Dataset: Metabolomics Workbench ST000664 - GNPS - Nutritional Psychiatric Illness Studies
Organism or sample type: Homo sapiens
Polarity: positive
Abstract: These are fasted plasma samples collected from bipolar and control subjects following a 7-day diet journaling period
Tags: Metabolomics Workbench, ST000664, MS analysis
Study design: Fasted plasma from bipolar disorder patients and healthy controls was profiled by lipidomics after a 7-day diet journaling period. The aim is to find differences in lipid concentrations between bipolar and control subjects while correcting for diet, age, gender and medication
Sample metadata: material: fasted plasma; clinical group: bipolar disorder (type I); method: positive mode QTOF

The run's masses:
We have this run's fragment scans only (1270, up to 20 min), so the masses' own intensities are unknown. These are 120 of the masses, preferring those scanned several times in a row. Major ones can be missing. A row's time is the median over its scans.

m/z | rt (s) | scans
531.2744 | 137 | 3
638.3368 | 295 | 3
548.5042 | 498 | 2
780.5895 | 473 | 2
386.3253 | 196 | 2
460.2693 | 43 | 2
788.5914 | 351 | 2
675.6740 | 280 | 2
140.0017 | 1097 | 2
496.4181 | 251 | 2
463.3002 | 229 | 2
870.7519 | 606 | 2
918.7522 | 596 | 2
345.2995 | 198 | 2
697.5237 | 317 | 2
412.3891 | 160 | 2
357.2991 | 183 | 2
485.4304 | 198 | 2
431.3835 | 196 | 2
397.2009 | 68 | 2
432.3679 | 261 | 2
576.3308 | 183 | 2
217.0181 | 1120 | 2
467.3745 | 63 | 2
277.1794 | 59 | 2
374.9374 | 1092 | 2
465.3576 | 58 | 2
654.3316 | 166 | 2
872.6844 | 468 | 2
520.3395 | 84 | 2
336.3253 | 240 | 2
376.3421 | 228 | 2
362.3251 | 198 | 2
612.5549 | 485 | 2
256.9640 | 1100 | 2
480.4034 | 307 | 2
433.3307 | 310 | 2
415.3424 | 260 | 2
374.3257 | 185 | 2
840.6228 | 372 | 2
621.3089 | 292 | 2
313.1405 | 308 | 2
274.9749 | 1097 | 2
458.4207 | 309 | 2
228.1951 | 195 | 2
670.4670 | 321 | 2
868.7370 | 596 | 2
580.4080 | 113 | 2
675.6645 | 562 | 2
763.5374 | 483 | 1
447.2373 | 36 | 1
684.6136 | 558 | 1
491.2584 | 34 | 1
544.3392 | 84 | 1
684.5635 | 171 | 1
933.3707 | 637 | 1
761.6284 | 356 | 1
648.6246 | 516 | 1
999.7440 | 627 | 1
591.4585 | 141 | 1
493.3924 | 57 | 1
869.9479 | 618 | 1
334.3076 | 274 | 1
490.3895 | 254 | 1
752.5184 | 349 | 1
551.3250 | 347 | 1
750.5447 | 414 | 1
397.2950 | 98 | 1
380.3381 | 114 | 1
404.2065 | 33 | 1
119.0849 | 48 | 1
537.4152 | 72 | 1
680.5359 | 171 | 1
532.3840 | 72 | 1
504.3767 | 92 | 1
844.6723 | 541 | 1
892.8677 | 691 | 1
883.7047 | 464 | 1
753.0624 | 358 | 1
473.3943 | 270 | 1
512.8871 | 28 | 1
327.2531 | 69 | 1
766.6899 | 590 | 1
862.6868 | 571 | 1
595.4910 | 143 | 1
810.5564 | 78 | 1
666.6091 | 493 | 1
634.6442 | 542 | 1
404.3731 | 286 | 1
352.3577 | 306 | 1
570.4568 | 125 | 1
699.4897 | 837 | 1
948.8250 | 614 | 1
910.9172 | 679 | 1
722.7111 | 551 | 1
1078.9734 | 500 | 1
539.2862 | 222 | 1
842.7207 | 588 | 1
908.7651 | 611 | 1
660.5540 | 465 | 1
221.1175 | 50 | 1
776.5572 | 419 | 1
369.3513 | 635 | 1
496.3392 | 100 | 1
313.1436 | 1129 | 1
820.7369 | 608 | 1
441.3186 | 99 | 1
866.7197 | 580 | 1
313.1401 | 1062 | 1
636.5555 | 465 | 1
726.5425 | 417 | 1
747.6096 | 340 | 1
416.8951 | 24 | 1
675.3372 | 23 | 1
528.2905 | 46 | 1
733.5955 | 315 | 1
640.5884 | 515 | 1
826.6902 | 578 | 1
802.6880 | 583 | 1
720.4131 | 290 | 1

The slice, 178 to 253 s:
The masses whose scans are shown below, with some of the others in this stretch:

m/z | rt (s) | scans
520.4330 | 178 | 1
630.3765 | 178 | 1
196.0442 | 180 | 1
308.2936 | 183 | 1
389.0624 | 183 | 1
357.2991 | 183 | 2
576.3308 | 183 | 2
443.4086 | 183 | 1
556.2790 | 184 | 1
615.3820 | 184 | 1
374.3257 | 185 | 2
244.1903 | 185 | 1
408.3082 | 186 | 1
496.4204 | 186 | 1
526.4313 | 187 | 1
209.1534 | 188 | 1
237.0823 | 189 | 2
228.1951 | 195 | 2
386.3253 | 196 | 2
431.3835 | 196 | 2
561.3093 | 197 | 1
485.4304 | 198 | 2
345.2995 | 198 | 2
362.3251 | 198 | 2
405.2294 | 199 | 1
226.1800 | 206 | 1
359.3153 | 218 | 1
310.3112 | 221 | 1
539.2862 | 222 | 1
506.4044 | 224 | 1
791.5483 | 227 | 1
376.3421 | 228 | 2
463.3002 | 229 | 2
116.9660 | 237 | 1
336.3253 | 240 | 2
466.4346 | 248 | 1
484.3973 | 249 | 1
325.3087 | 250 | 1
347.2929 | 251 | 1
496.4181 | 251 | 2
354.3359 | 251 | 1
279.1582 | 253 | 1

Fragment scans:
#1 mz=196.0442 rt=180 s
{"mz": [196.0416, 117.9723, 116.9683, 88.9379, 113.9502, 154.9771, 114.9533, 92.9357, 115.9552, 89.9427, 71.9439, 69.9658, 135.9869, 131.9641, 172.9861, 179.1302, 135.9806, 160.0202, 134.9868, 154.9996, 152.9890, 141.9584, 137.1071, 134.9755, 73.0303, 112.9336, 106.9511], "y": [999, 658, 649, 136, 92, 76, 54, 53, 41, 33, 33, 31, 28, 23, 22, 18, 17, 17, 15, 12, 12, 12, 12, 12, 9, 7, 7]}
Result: Reads as inorganic or metal-containing ion.

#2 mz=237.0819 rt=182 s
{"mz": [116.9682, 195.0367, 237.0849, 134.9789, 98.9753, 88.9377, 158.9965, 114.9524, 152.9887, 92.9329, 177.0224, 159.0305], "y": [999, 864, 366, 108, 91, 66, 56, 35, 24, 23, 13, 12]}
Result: Reads as inorganic or metal-containing ion.

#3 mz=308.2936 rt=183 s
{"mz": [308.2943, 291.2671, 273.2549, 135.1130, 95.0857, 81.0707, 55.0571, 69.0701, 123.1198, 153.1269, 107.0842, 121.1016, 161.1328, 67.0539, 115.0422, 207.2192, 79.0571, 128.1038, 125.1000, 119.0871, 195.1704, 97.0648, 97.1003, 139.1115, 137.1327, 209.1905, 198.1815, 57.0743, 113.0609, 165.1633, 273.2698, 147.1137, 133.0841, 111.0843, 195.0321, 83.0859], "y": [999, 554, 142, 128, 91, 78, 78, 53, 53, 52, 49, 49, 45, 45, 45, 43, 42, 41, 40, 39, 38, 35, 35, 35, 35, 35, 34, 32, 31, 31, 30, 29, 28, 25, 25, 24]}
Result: Composition C20H38NO+; not identified further.
Peak formulas, by exact mass:
  m/z 67.0539 C5H7+
  m/z 69.0701 C5H9+
  m/z 81.0707 C6H9+
  m/z 83.0859 C6H11+
  m/z 95.0857 C7H11+
  m/z 97.0648 C6H9O+
  m/z 97.1003 C7H13+
  m/z 121.1016 C9H13+
  m/z 137.1327 C10H17+
  m/z 139.1115 C9H15O+
  m/z 153.1269 C10H17O+
  m/z 161.1328 C12H17+
  m/z 165.1633 C12H21+
  m/z 209.1905 C14H25O+ (C6H13N lost)
  m/z 291.2671 C20H35O+ (NH3 lost)
  m/z 308.2943 C20H38NO+ (precursor)

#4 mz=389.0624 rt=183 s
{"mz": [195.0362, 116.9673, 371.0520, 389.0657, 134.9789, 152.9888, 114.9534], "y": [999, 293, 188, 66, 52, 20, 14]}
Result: Possibly a dimer of the ion at 195.0362. Neutral losses: H2O to 371.0520.

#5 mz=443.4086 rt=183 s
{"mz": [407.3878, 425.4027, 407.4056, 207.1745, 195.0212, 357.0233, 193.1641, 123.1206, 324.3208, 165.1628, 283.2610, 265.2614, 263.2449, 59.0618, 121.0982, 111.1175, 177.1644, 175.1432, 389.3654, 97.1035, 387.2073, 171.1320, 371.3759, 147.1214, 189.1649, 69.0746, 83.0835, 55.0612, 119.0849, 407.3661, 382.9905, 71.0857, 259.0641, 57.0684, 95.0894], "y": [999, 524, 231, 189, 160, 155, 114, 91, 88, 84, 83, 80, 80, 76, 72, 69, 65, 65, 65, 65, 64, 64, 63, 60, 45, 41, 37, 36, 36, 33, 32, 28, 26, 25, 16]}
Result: Ion formula probably C27H55O4+.
Chance of each structure for C27H54O4 [M+H]+:
  0.10 CCCCCCCCCCC(O)C1OC(C)(C)OC1C(O)CCCCCCCCCC
  0.90 not listed
Peak formulas, by exact mass:
  m/z 111.1175 C8H15+
  m/z 165.1628 C12H21+
  m/z 177.1644 C13H21+
  m/z 189.1649 C14H21+
  m/z 207.1745 C14H23O+
  m/z 389.3654 C23H49O4+ (C4H6 lost)
  m/z 407.3878 C27H51O2+ (2 H2O lost)

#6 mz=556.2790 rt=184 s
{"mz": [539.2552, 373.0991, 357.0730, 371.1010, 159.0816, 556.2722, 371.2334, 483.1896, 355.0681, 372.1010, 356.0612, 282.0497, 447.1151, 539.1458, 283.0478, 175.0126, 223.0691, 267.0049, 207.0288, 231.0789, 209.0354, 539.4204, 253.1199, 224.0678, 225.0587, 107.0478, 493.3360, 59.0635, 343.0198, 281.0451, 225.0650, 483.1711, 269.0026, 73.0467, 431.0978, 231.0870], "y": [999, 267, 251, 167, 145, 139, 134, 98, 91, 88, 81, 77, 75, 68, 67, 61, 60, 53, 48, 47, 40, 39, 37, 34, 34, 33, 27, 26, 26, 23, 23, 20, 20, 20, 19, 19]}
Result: Neutral losses: NH3 to 539.2552. Tentative formulas, best first: C33H38N3O5+, score 0.37.

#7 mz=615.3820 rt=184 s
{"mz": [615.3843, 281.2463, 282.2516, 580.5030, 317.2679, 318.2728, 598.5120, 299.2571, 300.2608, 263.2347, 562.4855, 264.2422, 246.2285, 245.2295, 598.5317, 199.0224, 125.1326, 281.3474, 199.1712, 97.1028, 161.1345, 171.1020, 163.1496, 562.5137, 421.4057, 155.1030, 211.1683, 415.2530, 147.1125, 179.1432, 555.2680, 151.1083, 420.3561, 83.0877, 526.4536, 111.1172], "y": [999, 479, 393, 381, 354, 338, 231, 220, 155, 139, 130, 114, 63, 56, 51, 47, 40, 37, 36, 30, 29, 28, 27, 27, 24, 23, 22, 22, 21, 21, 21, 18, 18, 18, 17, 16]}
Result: Ion formula probably C34H56NaO8+. Another ion of the same compound would help confirm this.

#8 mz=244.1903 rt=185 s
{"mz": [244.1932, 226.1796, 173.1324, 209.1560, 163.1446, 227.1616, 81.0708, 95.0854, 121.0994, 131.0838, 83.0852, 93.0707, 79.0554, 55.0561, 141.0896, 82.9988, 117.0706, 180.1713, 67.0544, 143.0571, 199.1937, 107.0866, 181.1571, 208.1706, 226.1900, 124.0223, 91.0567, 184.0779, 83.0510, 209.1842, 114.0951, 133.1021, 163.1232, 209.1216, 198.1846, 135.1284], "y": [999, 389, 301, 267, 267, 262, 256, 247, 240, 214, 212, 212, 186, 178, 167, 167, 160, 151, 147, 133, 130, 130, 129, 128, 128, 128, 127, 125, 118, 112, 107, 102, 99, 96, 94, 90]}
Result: Neutral losses: H2O to 226.1796, 2 H2O to 208.1706, CH2O2 to 198.1846. Small ions: 95.0854 C7H11+, 83.0852 C6H11+, 81.0708 C6H9+, 67.0544 C5H7+.

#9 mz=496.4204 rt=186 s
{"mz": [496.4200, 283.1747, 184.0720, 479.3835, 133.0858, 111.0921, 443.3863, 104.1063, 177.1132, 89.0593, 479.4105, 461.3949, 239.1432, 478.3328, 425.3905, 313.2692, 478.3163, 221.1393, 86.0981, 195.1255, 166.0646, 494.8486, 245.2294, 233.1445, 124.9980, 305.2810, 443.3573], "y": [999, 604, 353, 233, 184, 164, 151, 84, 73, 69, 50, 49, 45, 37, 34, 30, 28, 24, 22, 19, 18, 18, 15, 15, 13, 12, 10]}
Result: Small ions: 111.0921 C6H11N2+, 104.1063 C5H14NO+, 89.0593 C4H9O2+.

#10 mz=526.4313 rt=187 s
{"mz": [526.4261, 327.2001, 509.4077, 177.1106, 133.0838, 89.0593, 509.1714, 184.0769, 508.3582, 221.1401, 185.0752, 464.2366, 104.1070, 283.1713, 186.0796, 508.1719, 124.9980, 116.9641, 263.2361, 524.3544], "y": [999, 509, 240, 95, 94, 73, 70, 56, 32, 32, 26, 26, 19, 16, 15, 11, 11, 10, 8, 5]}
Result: Neutral losses: NH3 to 509.4077. Small ions: 89.0593 C4H9O2+.

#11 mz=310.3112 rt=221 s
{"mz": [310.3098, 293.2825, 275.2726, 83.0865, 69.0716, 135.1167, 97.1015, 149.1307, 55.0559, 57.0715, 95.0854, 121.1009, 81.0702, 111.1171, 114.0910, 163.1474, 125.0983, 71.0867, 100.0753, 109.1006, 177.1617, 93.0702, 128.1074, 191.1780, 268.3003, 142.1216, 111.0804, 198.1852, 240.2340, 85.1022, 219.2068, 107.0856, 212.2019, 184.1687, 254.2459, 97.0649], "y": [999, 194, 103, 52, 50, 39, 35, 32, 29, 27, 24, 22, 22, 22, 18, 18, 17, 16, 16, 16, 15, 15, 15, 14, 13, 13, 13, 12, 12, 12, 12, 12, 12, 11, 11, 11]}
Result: Composition C20H40NO+; not identified further. Class: Fatty Acyls.
Peak formulas, by exact mass:
  m/z 71.0867 C5H11+
  m/z 81.0702 C6H9+
  m/z 83.0865 C6H11+
  m/z 85.1022 C6H13+
  m/z 93.0702 C7H9+
  m/z 95.0854 C7H11+
  m/z 97.0649 C6H9O+
  m/z 97.1015 C7H13+
  m/z 100.0753 C5H10NO+
  m/z 107.0856 C8H11+
  m/z 109.1006 C8H13+
  m/z 111.0804 C7H11O+
  m/z 111.1171 C8H15+
  m/z 114.0910 C6H12NO+
  m/z 121.1009 C9H13+
  m/z 128.1074 C7H14NO+
  m/z 135.1167 C10H15+
  m/z 142.1216 C8H16NO+
  m/z 163.1474 C12H19+
  m/z 184.1687 C11H22NO+
  m/z 198.1852 C12H24NO+
  m/z 212.2019 C13H26NO+ (C7H14 lost)
  m/z 240.2340 C15H30NO+ (C5H10 lost)
  m/z 268.3003 C18H38N+ (C2H2O lost)
  m/z 275.2726 C20H35+ (H2O + NH3 lost)
  m/z 293.2825 C20H37O+ (NH3 lost)
  m/z 310.3098 C20H40NO+ (precursor)

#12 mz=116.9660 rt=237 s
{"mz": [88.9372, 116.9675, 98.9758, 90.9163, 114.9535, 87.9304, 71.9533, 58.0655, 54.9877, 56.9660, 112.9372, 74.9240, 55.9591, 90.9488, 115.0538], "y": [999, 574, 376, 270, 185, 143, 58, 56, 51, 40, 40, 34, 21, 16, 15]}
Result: Reads as inorganic or metal-containing ion.

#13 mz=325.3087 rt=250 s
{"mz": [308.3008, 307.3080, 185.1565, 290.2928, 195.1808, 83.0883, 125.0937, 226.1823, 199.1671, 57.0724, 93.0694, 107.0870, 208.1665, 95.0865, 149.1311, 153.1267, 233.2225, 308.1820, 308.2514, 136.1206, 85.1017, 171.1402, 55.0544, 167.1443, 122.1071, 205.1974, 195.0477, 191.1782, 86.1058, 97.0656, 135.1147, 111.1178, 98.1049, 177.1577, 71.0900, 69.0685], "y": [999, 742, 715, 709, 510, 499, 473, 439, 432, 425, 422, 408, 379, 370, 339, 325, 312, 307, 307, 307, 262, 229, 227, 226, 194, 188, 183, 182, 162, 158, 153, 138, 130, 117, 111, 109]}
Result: Ion formula probably C21H41O2+. A better scan would help confirm this.

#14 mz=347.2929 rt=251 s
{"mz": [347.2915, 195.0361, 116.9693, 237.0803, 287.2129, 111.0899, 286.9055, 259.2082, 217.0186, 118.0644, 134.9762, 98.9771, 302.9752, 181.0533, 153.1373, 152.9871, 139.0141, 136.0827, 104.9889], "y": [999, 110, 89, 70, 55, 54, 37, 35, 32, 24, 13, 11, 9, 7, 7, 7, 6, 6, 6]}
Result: Ion formula probably C21H40NaO2+. Another ion of the same compound would help confirm this.

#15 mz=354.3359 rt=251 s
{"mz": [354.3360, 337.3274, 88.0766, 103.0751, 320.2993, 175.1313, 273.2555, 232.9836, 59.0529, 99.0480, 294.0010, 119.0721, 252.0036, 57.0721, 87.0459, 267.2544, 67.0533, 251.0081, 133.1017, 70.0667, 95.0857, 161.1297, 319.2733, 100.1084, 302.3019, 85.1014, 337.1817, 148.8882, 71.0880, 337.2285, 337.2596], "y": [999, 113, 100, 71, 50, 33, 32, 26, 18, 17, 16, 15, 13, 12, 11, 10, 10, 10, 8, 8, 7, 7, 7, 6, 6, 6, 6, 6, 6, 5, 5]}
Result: Ion formula probably C22H44NO2+. A better scan would help confirm this.

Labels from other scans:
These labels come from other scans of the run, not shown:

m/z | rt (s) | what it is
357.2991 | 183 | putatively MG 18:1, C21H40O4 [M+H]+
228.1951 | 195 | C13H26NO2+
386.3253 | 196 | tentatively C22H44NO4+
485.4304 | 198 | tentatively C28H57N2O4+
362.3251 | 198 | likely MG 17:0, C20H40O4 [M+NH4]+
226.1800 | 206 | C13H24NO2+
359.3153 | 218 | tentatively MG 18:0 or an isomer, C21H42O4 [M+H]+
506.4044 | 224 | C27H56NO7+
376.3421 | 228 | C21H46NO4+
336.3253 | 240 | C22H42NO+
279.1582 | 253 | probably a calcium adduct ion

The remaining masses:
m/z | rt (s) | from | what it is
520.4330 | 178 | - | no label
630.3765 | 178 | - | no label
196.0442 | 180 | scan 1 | probably an inorganic or metal-containing ion
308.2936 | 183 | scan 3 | C20H38NO+
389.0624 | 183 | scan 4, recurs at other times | no label (perhaps background, or a peak's tail)
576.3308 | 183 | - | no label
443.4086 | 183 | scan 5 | tentatively C27H55O4+
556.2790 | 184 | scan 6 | no label
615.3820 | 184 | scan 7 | tentatively C34H56NaO8+
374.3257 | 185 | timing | probably [M+NH4]+ of the molecule that gives 357.2991 (putatively MG 18:1)
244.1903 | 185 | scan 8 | no label
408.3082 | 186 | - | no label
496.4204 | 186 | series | likely a PEG-type polymer or detergent, one of a series 44.026 Da apart in neutral mass
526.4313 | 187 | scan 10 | no label
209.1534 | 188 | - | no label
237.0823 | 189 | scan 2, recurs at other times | probably an inorganic or metal-containing ion (perhaps background, or a peak's tail)
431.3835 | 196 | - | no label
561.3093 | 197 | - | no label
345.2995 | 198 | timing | probably [M+H]+ of the molecule that gives 362.3251 (likely MG 17:0)
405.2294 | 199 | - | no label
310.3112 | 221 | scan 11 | C20H40NO+
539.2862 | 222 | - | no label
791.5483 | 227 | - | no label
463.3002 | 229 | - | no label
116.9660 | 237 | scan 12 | probably an inorganic or metal-containing ion
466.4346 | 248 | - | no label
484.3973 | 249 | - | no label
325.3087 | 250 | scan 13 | tentatively C21H41O2+
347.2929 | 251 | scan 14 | tentatively C21H40NaO2+
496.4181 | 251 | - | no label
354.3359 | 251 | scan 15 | tentatively C22H44NO2+

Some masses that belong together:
- At 183 s, 2 masses probably come from one molecule, putatively MG 18:1 (C21H40O4): 357.2991 [M+H]+ and 374.3257 [M+NH4]+.
- At 198 s, 2 masses probably come from one molecule, likely MG 17:0 (C20H40O4): 362.3251 [M+NH4]+ and 345.2995 [M+H]+.